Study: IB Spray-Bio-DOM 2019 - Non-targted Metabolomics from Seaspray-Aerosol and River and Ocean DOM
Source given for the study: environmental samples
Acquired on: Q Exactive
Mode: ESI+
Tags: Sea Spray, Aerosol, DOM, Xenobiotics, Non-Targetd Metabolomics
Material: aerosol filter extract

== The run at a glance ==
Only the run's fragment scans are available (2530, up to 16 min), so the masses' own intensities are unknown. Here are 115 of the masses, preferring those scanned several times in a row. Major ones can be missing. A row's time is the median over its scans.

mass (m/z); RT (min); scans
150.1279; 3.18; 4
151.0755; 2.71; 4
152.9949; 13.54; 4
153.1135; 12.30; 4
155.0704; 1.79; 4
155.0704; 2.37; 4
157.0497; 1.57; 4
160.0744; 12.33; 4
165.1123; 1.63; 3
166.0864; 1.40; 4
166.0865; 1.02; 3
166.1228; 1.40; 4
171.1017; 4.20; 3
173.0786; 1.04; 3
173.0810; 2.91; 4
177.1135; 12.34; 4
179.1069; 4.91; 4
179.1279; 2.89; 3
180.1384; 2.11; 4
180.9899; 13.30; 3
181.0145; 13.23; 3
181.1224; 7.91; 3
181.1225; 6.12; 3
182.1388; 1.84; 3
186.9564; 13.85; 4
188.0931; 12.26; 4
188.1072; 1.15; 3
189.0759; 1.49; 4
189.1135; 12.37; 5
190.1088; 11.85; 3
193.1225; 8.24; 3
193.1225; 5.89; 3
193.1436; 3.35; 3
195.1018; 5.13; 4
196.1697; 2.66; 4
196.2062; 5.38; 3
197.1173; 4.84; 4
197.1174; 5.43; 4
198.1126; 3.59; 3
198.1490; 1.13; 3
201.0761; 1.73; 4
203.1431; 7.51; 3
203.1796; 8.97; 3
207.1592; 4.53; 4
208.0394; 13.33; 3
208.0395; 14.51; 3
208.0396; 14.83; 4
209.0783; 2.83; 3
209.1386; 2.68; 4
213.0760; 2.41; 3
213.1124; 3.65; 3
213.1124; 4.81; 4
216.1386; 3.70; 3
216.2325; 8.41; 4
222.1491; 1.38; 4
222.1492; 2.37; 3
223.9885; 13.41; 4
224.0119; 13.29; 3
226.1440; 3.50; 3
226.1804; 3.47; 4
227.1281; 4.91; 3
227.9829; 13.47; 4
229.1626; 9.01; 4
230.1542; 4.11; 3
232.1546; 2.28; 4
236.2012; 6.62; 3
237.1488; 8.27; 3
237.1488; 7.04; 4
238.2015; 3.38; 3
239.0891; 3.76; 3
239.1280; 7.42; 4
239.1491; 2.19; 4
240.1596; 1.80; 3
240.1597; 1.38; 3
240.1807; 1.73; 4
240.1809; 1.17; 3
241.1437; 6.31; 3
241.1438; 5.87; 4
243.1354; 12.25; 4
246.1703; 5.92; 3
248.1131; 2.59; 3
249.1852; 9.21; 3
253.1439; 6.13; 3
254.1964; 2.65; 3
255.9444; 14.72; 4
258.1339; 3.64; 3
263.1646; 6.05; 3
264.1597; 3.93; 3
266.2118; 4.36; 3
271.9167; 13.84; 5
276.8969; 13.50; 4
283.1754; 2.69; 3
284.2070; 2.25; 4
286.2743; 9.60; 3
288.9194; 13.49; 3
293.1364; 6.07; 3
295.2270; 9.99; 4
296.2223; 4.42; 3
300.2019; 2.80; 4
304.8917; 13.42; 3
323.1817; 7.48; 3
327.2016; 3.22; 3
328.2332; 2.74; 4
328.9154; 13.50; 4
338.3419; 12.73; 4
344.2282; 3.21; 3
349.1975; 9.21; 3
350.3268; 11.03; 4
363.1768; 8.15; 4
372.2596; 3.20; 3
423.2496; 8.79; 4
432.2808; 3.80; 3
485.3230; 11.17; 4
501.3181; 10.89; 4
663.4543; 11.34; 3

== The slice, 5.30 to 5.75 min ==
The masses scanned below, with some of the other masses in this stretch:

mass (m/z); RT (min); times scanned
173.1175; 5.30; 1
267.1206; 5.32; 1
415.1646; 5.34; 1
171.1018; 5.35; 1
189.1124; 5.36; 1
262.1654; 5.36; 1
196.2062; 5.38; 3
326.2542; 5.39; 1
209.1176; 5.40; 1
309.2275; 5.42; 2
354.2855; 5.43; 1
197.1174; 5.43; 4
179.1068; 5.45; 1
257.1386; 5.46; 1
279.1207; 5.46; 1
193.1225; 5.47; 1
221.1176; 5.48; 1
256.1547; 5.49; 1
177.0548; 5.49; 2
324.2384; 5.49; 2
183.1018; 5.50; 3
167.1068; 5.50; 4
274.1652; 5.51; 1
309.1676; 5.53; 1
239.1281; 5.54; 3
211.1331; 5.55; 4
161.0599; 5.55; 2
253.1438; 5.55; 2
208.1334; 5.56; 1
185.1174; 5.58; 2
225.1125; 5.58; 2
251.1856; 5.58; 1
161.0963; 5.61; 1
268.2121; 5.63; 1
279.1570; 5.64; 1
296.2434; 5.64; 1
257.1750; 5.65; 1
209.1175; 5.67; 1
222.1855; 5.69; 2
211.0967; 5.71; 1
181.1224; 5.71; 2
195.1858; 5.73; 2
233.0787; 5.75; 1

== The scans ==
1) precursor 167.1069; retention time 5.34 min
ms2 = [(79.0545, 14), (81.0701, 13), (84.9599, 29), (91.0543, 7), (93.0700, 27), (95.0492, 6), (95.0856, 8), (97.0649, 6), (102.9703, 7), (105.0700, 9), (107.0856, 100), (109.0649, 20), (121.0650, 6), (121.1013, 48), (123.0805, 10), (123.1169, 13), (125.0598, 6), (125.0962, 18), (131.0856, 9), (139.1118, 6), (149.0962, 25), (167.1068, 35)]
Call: The ion is C10H15O2+.
Peaks:
- 167.1068: C10H15O2+ precursor
- 149.0962: C10H13O+ loss of H2O
- 139.1118: C9H15O+ loss of CO
- 131.0856: C10H11+ loss of 2 H2O
- 125.0962: C8H13O+ loss of C2H2O
- 125.0598: C7H9O2+ loss of C3H6
- 123.1169: C9H15+ loss of CO2
- 121.0650: C8H9O+ loss of C2H6O
- 109.0649: C7H9O+ loss of C3H6O
- 107.0856: C8H11+ loss of C2H4O2
- 105.0700: C8H9+ loss of C2H6O2
- 97.0649: C6H9O+ loss of C4H6O
- 95.0856: C7H11+ loss of C3H4O2
- 95.0492: C6H7O+ loss of C4H8O
- 93.0700: C7H9+ loss of C3H6O2
- 91.0543: C7H7+ loss of C3H8O2
- 81.0701: C6H9+ loss of C4H6O2
- 79.0545: C6H7+ loss of C4H8O2

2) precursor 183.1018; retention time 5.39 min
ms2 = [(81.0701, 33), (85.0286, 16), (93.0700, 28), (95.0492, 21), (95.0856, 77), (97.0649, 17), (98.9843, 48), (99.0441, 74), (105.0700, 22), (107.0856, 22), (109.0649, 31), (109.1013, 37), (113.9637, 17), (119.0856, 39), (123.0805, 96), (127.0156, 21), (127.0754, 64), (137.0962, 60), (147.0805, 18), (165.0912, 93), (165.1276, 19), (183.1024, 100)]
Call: The ion is C10H15O3+.
Peaks:
- 183.1024: C10H15O3+ precursor
- 165.0912: C10H13O2+ loss of H2O
- 147.0805: C10H11O+ loss of 2 H2O
- 137.0962: C9H13O+ loss of CH2O2
- 127.0754: C7H11O2+ loss of C3H4O
- 119.0856: C9H11+ loss of CH2O2 + H2O
- 109.1013: C8H13+ loss of C2H2O3
- 109.0649: C7H9O+ loss of C3H6O2
- 107.0856: C8H11+ loss of C2H4O3
- 105.0700: C8H9+ loss of C2H6O3
- 99.0441: C5H7O2+ loss of C5H8O
- 97.0649: C6H9O+ loss of C4H6O2
- 95.0856: C7H11+ loss of C3H4O3
- 95.0492: C6H7O+ loss of C4H8O2
- 93.0700: C7H9+ loss of C3H6O3
- 85.0286: C4H5O2+ loss of C6H10O
- 81.0701: C6H9+

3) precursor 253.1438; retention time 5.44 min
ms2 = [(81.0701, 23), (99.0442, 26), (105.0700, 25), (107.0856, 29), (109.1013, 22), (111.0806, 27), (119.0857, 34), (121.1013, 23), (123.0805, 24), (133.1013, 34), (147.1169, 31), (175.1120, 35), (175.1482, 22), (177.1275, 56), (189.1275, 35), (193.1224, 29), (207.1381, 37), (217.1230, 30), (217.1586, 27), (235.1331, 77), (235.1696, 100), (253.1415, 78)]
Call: Losses from the precursor: H2O to 235.1331, 2 H2O to 217.1230, CH2O2 to 207.1381, CH2O2 + H2O to 189.1275. Small ions: 147.1169 C11H15+, 119.0857 C9H11+, 111.0806 C7H11O+, 109.1013 C8H13+, 107.0856 C8H11+, 105.0700 C8H9+, 99.0442 C5H7O2+, 81.0701 C6H9+.

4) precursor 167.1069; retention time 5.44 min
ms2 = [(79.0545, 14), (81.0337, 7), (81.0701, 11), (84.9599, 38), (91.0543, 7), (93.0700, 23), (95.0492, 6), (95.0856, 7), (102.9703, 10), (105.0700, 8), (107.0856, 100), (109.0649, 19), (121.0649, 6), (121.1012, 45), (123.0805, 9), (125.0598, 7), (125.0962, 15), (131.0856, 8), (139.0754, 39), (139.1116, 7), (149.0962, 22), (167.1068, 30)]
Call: The ion is C10H15O2+.
Peaks:
- 167.1068: C10H15O2+ precursor
- 149.0962: C10H13O+ loss of H2O
- 139.1116: C9H15O+ loss of CO
- 139.0754: C8H11O2+ loss of C2H4
- 131.0856: C10H11+ loss of 2 H2O
- 125.0962: C8H13O+ loss of C2H2O
- 125.0598: C7H9O2+ loss of C3H6
- 121.0649: C8H9O+ loss of C2H6O
- 109.0649: C7H9O+ loss of C3H6O
- 107.0856: C8H11+ loss of C2H4O2
- 105.0700: C8H9+ loss of C2H6O2
- 95.0856: C7H11+ loss of C3H4O2
- 95.0492: C6H7O+ loss of C4H8O
- 93.0700: C7H9+ loss of C3H6O2
- 91.0543: C7H7+ loss of C3H8O2
- 81.0701: C6H9+ loss of C4H6O2
- 81.0337: C5H5O+ loss of C5H10O
- 79.0545: C6H7+ loss of C4H8O2

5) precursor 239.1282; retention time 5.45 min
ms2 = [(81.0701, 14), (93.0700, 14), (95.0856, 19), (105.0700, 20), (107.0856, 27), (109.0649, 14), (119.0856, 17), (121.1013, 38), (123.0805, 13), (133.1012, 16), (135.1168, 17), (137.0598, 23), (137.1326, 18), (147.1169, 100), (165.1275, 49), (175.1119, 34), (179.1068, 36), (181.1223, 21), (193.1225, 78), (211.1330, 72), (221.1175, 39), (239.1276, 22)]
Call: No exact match. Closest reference: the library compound, CC(C(=O)O)=C1CCC2(C)CCC(=O)C(C)C2C1=O ([M+H]+ 265.1434), shifted by -26.0157 (-C2H2). Formula C13H18O4, [M+H]+. The scaffold is a hypothesis.
Peaks:
- 239.1276: C13H19O4+ precursor
- 221.1175: C13H17O3+ loss of H2O
- 211.1330: C12H19O3+ loss of CO
- 193.1225: C12H17O2+ loss of CH2O2
- 179.1068: C11H15O2+ loss of C2H4O2
- 175.1119: C12H15O+ loss of CH2O2 + H2O
- 165.1275: C11H17O+ loss of C2H2O3
- 147.1169: C11H15+ loss of C2H4O4
- 137.1326: C10H17+
- 135.1168: C10H15+
- 119.0856: C9H11+
- 109.0649: C7H9O+
- 107.0856: C8H11+
- 105.0700: C8H9+
- 95.0856: C7H11+
- 93.0700: C7H9+
- 81.0701: C6H9+

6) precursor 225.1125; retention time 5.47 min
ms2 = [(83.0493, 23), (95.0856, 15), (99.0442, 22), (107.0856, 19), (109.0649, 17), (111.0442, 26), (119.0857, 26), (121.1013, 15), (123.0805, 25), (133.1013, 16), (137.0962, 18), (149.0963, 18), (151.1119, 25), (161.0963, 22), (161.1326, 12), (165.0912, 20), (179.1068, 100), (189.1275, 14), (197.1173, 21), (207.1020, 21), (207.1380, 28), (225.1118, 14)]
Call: C12H17O4+; most likely C12H16O4 as [M+H]+. No structure assigned.
Peaks:
- 225.1118: C12H17O4+ precursor
- 207.1020: C12H15O3+ loss of H2O
- 197.1173: C11H17O3+ loss of CO
- 179.1068: C11H15O2+ loss of CH2O2
- 165.0912: C10H13O2+ loss of C2H4O2
- 161.0963: C11H13O+ loss of CH2O2 + H2O
- 151.1119: C10H15O+ loss of C2H2O3
- 149.0963: C10H13O+ loss of C2H4O3
- 137.0962: C9H13O+ loss of C3H4O3
- 119.0857: C9H11+
- 111.0442: C6H7O2+
- 109.0649: C7H9O+
- 107.0856: C8H11+
- 99.0442: C5H7O2+
- 95.0856: C7H11+
- 83.0493: C5H7O+

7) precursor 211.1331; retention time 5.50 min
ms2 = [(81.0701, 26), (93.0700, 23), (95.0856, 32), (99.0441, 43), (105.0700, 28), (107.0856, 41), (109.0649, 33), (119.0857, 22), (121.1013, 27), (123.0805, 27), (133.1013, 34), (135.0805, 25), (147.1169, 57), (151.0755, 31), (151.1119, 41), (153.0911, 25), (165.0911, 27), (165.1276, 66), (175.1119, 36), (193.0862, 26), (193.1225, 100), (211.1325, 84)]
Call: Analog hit: Methyl jasmonate | CCC=CCC1C(=O)CCC1CC(=O)OC | [M+H]+ | delta -14.0157 | -CH2. Likely C12H18O3, observed as [M+H]+. The link is tentative.
Peaks:
- 211.1325: C12H19O3+ precursor
- 193.1225: C12H17O2+ loss of H2O
- 175.1119: C12H15O+ loss of 2 H2O
- 165.1276: C11H17O+ loss of CH2O2
- 165.0911: C10H13O2+ loss of C2H6O
- 151.1119: C10H15O+ loss of C2H4O2
- 151.0755: C9H11O2+ loss of C3H8O
- 147.1169: C11H15+ loss of CH2O2 + H2O
- 135.0805: C9H11O+ loss of C3H8O2
- 119.0857: C9H11+ loss of C3H8O3
- 109.0649: C7H9O+
- 107.0856: C8H11+
- 105.0700: C8H9+
- 95.0856: C7H11+
- 93.0700: C7H9+
- 81.0701: C6H9+

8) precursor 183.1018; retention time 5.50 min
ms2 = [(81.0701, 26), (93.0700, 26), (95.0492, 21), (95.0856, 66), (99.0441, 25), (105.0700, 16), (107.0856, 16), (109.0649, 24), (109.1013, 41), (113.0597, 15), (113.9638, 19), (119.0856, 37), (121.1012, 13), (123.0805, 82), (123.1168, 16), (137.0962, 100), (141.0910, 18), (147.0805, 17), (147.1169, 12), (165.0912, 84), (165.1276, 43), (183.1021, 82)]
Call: C10H15O3+; most likely C10H14O3 as [M+H]+. No structure assigned.
Peaks:
- 183.1021: C10H15O3+ precursor
- 165.0912: C10H13O2+ loss of H2O
- 147.0805: C10H11O+ loss of 2 H2O
- 141.0910: C8H13O2+ loss of C2H2O
- 137.0962: C9H13O+ loss of CH2O2
- 119.0856: C9H11+ loss of CH2O2 + H2O
- 113.0597: C6H9O2+ loss of C4H6O
- 109.1013: C8H13+ loss of C2H2O3
- 109.0649: C7H9O+ loss of C3H6O2
- 107.0856: C8H11+ loss of C2H4O3
- 105.0700: C8H9+ loss of C2H6O3
- 99.0441: C5H7O2+ loss of C5H8O
- 95.0856: C7H11+ loss of C3H4O3
- 95.0492: C6H7O+ loss of C4H8O2
- 93.0700: C7H9+ loss of C3H6O3
- 81.0701: C6H9+

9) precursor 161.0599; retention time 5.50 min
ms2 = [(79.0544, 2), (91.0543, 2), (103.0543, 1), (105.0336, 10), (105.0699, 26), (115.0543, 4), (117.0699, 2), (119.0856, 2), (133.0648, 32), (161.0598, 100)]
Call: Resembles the [M+H]+ spectrum of 6-Amino-2H-chromen-2-one (Nc1ccc2oc(=O)ccc2c1, m/z 162.0550); the precursor differs by +CH -N. That gives C10H8O2 ([M+H]+). The scaffold is a hypothesis.
Peaks:
- 161.0598: C10H9O2+ precursor
- 133.0648: C9H9O+ loss of CO
- 117.0699: C9H9+ loss of CO2
- 115.0543: C9H7+ loss of CH2O2
- 105.0699: C8H9+ loss of C2O2
- 105.0336: C7H5O+ loss of C3H4O
- 91.0543: C7H7+ loss of C3H2O2
- 79.0544: C6H7+ loss of C4H2O2

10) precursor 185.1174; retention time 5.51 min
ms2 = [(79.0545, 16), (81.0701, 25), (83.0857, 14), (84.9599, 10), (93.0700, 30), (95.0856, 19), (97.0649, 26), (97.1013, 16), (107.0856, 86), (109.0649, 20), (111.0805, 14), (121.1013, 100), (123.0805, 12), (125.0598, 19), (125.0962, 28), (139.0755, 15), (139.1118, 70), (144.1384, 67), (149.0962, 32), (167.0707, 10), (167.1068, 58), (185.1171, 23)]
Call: C10H17O3+; most likely C10H16O3 as [M+H]+. No structure assigned.
Peaks:
- 185.1171: C10H17O3+ precursor
- 167.1068: C10H15O2+ loss of H2O
- 149.0962: C10H13O+ loss of 2 H2O
- 139.1118: C9H15O+ loss of CH2O2
- 139.0755: C8H11O2+ loss of C2H6O
- 125.0962: C8H13O+ loss of C2H4O2
- 125.0598: C7H9O2+ loss of C3H8O
- 111.0805: C7H11O+ loss of C3H6O2
- 109.0649: C7H9O+ loss of C3H8O2
- 107.0856: C8H11+ loss of C2H6O3
- 97.1013: C7H13+ loss of C3H4O3
- 97.0649: C6H9O+ loss of C4H8O2
- 95.0856: C7H11+ loss of C3H6O3
- 93.0700: C7H9+ loss of C3H8O3
- 83.0857: C6H11+
- 81.0701: C6H9+
- 79.0545: C6H7+

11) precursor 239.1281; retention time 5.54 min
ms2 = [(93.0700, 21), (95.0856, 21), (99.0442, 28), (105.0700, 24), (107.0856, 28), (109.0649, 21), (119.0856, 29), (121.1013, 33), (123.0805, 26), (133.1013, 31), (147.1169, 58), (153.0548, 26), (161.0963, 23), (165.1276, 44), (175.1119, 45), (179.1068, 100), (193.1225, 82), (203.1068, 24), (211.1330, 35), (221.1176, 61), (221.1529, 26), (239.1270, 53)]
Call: Level 3: related to the [M+H]+ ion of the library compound, CC(C(=O)O)=C1CCC2(C)CCC(=O)C(C)C2C1=O, with -C2H2 (-26.0157 Da). That gives C13H18O4 ([M+H]+). The scaffold is a hypothesis.
Peaks:
- 239.1270: C13H19O4+ precursor
- 221.1176: C13H17O3+ loss of H2O
- 211.1330: C12H19O3+ loss of CO
- 203.1068: C13H15O2+ loss of 2 H2O
- 193.1225: C12H17O2+ loss of CH2O2
- 179.1068: C11H15O2+ loss of C2H4O2
- 175.1119: C12H15O+ loss of CH2O2 + H2O
- 165.1276: C11H17O+ loss of C2H2O3
- 161.0963: C11H13O+ loss of C2H6O3
- 147.1169: C11H15+ loss of C2H4O4
- 119.0856: C9H11+
- 109.0649: C7H9O+
- 107.0856: C8H11+
- 105.0700: C8H9+
- 95.0856: C7H11+
- 93.0700: C7H9+

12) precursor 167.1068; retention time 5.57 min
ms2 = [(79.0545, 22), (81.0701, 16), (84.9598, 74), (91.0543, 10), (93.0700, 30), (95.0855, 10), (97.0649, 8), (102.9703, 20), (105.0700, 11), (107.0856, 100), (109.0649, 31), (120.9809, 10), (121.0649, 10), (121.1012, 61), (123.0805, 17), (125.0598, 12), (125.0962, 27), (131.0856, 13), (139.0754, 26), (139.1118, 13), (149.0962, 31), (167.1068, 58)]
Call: The ion is C10H15O2+.
Peaks:
- 167.1068: C10H15O2+ precursor
- 149.0962: C10H13O+ loss of H2O
- 139.1118: C9H15O+ loss of CO
- 139.0754: C8H11O2+ loss of C2H4
- 131.0856: C10H11+ loss of 2 H2O
- 125.0962: C8H13O+ loss of C2H2O
- 125.0598: C7H9O2+ loss of C3H6
- 121.0649: C8H9O+ loss of C2H6O
- 109.0649: C7H9O+ loss of C3H6O
- 107.0856: C8H11+ loss of C2H4O2
- 105.0700: C8H9+ loss of C2H6O2
- 97.0649: C6H9O+ loss of C4H6O
- 95.0855: C7H11+ loss of C3H4O2
- 93.0700: C7H9+ loss of C3H6O2
- 91.0543: C7H7+ loss of C3H8O2
- 81.0701: C6H9+ loss of C4H6O2
- 79.0545: C6H7+ loss of C4H8O2

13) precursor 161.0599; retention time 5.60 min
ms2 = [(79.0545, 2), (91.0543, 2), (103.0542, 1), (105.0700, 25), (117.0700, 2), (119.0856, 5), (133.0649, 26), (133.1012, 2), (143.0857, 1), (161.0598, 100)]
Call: The ion is C10H9O2+.
Peaks:
- 161.0598: C10H9O2+ precursor
- 133.0649: C9H9O+ loss of CO
- 117.0700: C9H9+ loss of CO2
- 105.0700: C8H9+ loss of C2O2
- 103.0542: C8H7+ loss of C2H2O2
- 91.0543: C7H7+ loss of C3H2O2
- 79.0545: C6H7+ loss of C4H2O2

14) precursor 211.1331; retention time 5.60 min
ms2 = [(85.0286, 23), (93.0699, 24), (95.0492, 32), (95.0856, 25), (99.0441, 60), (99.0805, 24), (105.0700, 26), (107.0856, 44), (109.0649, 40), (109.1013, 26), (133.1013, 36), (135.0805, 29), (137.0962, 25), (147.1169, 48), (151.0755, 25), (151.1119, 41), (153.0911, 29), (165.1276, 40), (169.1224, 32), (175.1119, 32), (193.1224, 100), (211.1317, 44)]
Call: The ion is C12H19O3+.
Peaks:
- 211.1317: C12H19O3+ precursor
- 193.1224: C12H17O2+ loss of H2O
- 175.1119: C12H15O+ loss of 2 H2O
- 169.1224: C10H17O2+ loss of C2H2O
- 165.1276: C11H17O+ loss of CH2O2
- 153.0911: C9H13O2+ loss of C3H6O
- 151.1119: C10H15O+ loss of C2H4O2
- 151.0755: C9H11O2+ loss of C3H8O
- 147.1169: C11H15+ loss of CH2O2 + H2O
- 137.0962: C9H13O+ loss of C3H6O2
- 135.0805: C9H11O+ loss of C3H8O2
- 109.1013: C8H13+
- 109.0649: C7H9O+
- 107.0856: C8H11+
- 105.0700: C8H9+
- 99.0805: C6H11O+
- 99.0441: C5H7O2+
- 95.0856: C7H11+
- 95.0492: C6H7O+
- 93.0699: C7H9+
- 85.0286: C4H5O2+

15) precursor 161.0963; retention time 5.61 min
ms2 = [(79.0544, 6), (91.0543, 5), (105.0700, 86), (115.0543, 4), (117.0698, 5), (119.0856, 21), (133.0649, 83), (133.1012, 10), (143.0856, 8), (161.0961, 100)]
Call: The ion is C11H13O+.
Peaks:
- 161.0961: C11H13O+ precursor
- 143.0856: C11H11+ loss of H2O
- 133.0649: C9H9O+ loss of C2H4
- 119.0856: C9H11+ loss of C2H2O
- 117.0698: C9H9+ loss of C2H4O
- 115.0543: C9H7+ loss of C2H6O
- 105.0700: C8H9+ loss of C3H4O
- 91.0543: C7H7+ loss of C4H6O
- 79.0544: C6H7+ loss of C5H6O

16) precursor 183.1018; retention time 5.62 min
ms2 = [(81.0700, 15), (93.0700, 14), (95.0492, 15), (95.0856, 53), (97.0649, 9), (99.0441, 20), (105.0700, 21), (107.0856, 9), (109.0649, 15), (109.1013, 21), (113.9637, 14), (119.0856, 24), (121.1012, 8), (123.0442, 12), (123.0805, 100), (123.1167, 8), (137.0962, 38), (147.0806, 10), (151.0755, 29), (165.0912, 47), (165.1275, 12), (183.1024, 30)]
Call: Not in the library, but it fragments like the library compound (COc1ccc(OC)c(CCN)c1) offset by +0.9840 = +O -HN. That gives C10H14O3 ([M+H]+). The scaffold is a hypothesis.
Peaks:
- 183.1024: C10H15O3+ precursor
- 165.0912: C10H13O2+ loss of H2O
- 151.0755: C9H11O2+ loss of CH4O
- 147.0806: C10H11O+ loss of 2 H2O
- 137.0962: C9H13O+ loss of CH2O2
- 123.0442: C7H7O2+ loss of C3H8O
- 119.0856: C9H11+ loss of CH2O2 + H2O
- 109.1013: C8H13+ loss of C2H2O3
- 109.0649: C7H9O+ loss of C3H6O2
- 107.0856: C8H11+ loss of C2H4O3
- 105.0700: C8H9+ loss of C2H6O3
- 97.0649: C6H9O+ loss of C4H6O2
- 95.0856: C7H11+ loss of C3H4O3
- 93.0700: C7H9+ loss of C3H6O3
- 81.0700: C6H9+

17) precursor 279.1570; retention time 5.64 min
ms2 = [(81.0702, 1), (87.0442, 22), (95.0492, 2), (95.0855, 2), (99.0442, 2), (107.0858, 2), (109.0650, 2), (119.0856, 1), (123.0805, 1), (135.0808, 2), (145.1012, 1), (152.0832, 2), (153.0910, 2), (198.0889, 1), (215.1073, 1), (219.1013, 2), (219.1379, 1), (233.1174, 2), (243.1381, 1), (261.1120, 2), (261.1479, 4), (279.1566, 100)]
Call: A weak lead: FA 14:2;O2, C14H24O4, [M+Na]+. This ion alone may not settle the call.
Peaks:
- 279.1566: C14H24NaO4+ precursor
- 219.1379: C14H19O2+
- 153.0910: C9H13O2+
- 145.1012: C11H13+
- 135.0808: C9H11O+
- 119.0856: C9H11+
- 109.0650: C7H9O+
- 107.0858: C8H11+
- 99.0442: C5H7O2+
- 95.0855: C7H11+
- 95.0492: C6H7O+
- 87.0442: C4H7O2+
- 81.0702: C6H9+

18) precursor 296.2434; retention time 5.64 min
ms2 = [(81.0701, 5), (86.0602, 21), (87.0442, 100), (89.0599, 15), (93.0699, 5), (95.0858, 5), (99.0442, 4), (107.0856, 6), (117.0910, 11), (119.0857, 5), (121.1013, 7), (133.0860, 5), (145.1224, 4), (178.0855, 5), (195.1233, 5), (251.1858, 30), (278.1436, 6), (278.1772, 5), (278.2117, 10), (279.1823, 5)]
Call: Tentative composition C14H34NO5+. This scan alone may not settle the call.
Peaks:
- 251.1858: C12H27O5+ loss of C2H7N
- 195.1233: C8H19O5+
- 145.1224: C8H17O2+
- 119.0857: C9H11+
- 117.0910: C6H13O2+
- 107.0856: C8H11+
- 99.0442: C5H7O2+
- 95.0858: C7H11+
- 93.0699: C7H9+
- 89.0599: C4H9O2+
- 87.0442: C4H7O2+
- 81.0701: C6H9+

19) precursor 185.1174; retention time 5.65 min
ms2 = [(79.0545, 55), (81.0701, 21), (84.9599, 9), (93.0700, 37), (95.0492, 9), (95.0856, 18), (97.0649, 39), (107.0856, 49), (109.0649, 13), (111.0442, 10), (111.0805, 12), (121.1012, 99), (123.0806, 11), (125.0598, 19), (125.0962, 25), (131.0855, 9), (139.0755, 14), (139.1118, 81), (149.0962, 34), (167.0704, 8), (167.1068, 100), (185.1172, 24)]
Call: The ion is C10H17O3+.
Peaks:
- 185.1172: C10H17O3+ precursor
- 167.1068: C10H15O2+ loss of H2O
- 149.0962: C10H13O+ loss of 2 H2O
- 139.1118: C9H15O+ loss of CH2O2
- 139.0755: C8H11O2+ loss of C2H6O
- 131.0855: C10H11+ loss of 3 H2O
- 125.0962: C8H13O+ loss of C2H4O2
- 125.0598: C7H9O2+ loss of C3H8O
- 111.0805: C7H11O+ loss of C3H6O2
- 111.0442: C6H7O2+ loss of C4H10O
- 109.0649: C7H9O+ loss of C3H8O2
- 107.0856: C8H11+ loss of C2H6O3
- 97.0649: C6H9O+ loss of C4H8O2
- 95.0856: C7H11+ loss of C3H6O3
- 95.0492: C6H7O+ loss of C4H10O2
- 93.0700: C7H9+ loss of C3H8O3
- 81.0701: C6H9+
- 79.0545: C6H7+

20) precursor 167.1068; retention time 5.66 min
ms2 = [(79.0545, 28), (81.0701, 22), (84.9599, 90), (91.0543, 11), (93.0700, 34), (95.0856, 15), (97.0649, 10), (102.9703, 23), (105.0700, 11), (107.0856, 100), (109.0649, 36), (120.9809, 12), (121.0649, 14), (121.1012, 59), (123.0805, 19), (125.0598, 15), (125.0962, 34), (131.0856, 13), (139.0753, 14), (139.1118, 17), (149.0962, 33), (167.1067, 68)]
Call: The ion is C10H15O2+.
Peaks:
- 167.1067: C10H15O2+ precursor
- 149.0962: C10H13O+ loss of H2O
- 139.1118: C9H15O+ loss of CO
- 139.0753: C8H11O2+ loss of C2H4
- 131.0856: C10H11+ loss of 2 H2O
- 125.0962: C8H13O+ loss of C2H2O
- 125.0598: C7H9O2+ loss of C3H6
- 121.0649: C8H9O+ loss of C2H6O
- 109.0649: C7H9O+ loss of C3H6O
- 107.0856: C8H11+ loss of C2H4O2
- 105.0700: C8H9+ loss of C2H6O2
- 97.0649: C6H9O+ loss of C4H6O
- 95.0856: C7H11+ loss of C3H4O2
- 93.0700: C7H9+ loss of C3H6O2
- 91.0543: C7H7+ loss of C3H8O2
- 81.0701: C6H9+ loss of C4H6O2
- 79.0545: C6H7+ loss of C4H8O2

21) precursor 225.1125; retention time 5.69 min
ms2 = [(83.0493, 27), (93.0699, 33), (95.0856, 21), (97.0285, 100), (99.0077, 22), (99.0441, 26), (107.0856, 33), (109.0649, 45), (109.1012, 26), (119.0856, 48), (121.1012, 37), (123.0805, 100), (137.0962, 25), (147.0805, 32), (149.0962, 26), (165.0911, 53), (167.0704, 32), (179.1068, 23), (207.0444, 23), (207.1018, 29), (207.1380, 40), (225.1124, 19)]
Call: The ion is C12H17O4+.
Peaks:
- 225.1124: C12H17O4+ precursor
- 207.1018: C12H15O3+ loss of H2O
- 179.1068: C11H15O2+ loss of CH2O2
- 167.0704: C9H11O3+ loss of C3H6O
- 165.0911: C10H13O2+ loss of C2H4O2
- 149.0962: C10H13O+ loss of C2H4O3
- 147.0805: C10H11O+ loss of C2H6O3
- 137.0962: C9H13O+ loss of C3H4O3
- 119.0856: C9H11+
- 109.1012: C8H13+
- 109.0649: C7H9O+
- 107.0856: C8H11+
- 99.0441: C5H7O2+
- 99.0077: C4H3O3+
- 97.0285: C5H5O2+
- 95.0856: C7H11+
- 93.0699: C7H9+
- 83.0493: C5H7O+

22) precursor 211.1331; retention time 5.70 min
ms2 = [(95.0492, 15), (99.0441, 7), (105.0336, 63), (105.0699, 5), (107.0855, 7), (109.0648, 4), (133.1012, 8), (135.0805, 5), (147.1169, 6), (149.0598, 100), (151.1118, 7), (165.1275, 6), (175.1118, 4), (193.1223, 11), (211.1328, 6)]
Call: The ion is C12H19O3+.
Peaks:
- 211.1328: C12H19O3+ precursor
- 193.1223: C12H17O2+ loss of H2O
- 175.1118: C12H15O+ loss of 2 H2O
- 165.1275: C11H17O+ loss of CH2O2
- 151.1118: C10H15O+ loss of C2H4O2
- 149.0598: C9H9O2+
- 147.1169: C11H15+ loss of CH2O2 + H2O
- 135.0805: C9H11O+ loss of C3H8O2
- 109.0648: C7H9O+
- 107.0855: C8H11+
- 105.0699: C8H9+
- 105.0336: C7H5O+
- 99.0441: C5H7O2+
- 95.0492: C6H7O+

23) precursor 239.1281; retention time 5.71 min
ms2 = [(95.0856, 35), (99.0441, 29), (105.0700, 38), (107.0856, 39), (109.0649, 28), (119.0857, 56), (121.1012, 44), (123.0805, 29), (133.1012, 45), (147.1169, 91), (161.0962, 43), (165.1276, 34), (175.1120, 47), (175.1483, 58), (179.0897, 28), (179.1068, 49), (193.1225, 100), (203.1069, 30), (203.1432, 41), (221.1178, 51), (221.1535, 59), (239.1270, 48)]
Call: The ion is C13H19O4+.
Peaks:
- 239.1270: C13H19O4+ precursor
- 221.1178: C13H17O3+ loss of H2O
- 203.1069: C13H15O2+ loss of 2 H2O
- 193.1225: C12H17O2+ loss of CH2O2
- 179.1068: C11H15O2+ loss of C2H4O2
- 175.1120: C12H15O+ loss of CH2O2 + H2O
- 165.1276: C11H17O+ loss of C2H2O3
- 161.0962: C11H13O+ loss of C2H6O3
- 147.1169: C11H15+ loss of C2H4O4
- 119.0857: C9H11+
- 109.0649: C7H9O+
- 107.0856: C8H11+
- 105.0700: C8H9+
- 99.0441: C5H7O2+
- 95.0856: C7H11+

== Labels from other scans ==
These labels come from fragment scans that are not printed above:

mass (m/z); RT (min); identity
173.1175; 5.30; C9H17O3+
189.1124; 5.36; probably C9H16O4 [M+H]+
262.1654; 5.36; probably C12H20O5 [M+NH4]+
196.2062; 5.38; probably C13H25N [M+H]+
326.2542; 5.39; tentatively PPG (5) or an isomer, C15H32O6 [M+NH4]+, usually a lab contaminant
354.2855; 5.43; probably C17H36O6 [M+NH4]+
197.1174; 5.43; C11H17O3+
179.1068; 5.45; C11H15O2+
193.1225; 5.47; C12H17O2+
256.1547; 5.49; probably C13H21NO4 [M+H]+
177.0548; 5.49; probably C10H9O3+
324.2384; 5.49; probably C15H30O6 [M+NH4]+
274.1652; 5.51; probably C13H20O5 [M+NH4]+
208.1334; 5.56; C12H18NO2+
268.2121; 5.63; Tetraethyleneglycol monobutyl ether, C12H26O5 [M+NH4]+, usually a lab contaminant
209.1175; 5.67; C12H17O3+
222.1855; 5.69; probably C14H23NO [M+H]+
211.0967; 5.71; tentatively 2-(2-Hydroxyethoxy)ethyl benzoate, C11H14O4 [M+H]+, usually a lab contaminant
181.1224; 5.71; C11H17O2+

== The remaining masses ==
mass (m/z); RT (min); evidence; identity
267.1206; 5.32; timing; probably [M+Na]+ of the molecule that gives 262.1654 (C12H20O5)
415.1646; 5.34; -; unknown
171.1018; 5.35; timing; probably [M+H-H2O]+ of the molecule that gives 189.1124 (C9H16O4)
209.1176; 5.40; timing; probably [M+H-2H2O]+ of the molecule that gives 262.1654 (C12H20O5)
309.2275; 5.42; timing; probably [M+H]+ of the molecule that gives 326.2542 (tentatively PPG (5) or an isomer), usually a lab contaminant
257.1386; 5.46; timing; probably [M+H]+ of the molecule that gives 274.1652 (C13H20O5)
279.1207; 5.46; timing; probably [M+Na]+ of the molecule that gives 274.1652 (C13H20O5)
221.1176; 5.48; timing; probably [M+H-2H2O]+ of the molecule that gives 274.1652 (C13H20O5)
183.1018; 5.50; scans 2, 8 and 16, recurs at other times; probably C10H14O3 [M+H]+ (perhaps background, or a peak's tail)
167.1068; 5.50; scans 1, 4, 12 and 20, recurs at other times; C10H15O2+ (perhaps background, or a peak's tail)
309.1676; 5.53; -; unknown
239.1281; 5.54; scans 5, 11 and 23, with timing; probably [M+H-H2O]+ of the molecule that gives 274.1652 (C13H20O5)
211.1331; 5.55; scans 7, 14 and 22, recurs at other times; probably C12H18O3 [M+H]+ (perhaps background, or a peak's tail)
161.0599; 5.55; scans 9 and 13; probably C10H8O2 [M+H]+
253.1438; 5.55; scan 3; unknown
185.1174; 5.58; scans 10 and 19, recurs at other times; probably C10H16O3 [M+H]+ (perhaps background, or a peak's tail)
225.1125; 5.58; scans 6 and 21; probably C12H16O4 [M+H]+
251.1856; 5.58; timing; probably [M+H]+ of the molecule that gives 268.2121 (Tetraethyleneglycol monobutyl ether), usually a lab contaminant
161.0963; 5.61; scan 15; C11H13O+
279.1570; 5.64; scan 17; tentatively FA 14:2;O2, C14H24O4 [M+Na]+
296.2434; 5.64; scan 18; tentatively C14H34NO5+
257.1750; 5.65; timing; probably [M+H]+ of the molecule that gives 279.1570 (tentatively FA 14:2;O2)
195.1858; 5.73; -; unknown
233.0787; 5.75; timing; probably [M+Na]+ of the molecule that gives 211.0967 (tentatively 2-(2-Hydroxyethoxy)ethyl benzoate), usually a lab contaminant

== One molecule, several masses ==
- At 5.36 min, 2 masses probably come from one molecule, C9H16O4: 189.1124 [M+H]+ and 171.1018 [M+H-H2O]+.
- At 5.36 min, 3 masses probably come from one molecule, C12H20O5: 262.1654 [M+NH4]+, 267.1206 [M+Na]+ and 209.1176 [M+H-2H2O]+.
- At 5.39 min, 2 masses probably come from one molecule, tentatively PPG (5) or an isomer (C15H32O6), usually a lab contaminant: 326.2542 [M+NH4]+ and 309.2275 [M+H]+.
- At 5.51 min, 5 masses probably come from one molecule, C13H20O5: 274.1652 [M+NH4]+, 257.1386 [M+H]+, 279.1207 [M+Na]+, 239.1281 [M+H-H2O]+ and 221.1176 [M+H-2H2O]+.
- At 5.63 min, 2 masses probably come from one molecule, Tetraethyleneglycol monobutyl ether (C12H26O5), usually a lab contaminant: 268.2121 [M+NH4]+ and 251.1856 [M+H]+.
- At 5.64 min, 2 masses probably come from one molecule, tentatively FA 14:2;O2 (C14H24O4): 279.1570 [M+Na]+ and 257.1750 [M+H]+.
- At 5.71 min, 2 masses probably come from one molecule, tentatively 2-(2-Hydroxyethoxy)ethyl benzoate (C11H14O4), usually a lab contaminant: 211.0967 [M+H]+ and 233.0787 [M+Na]+.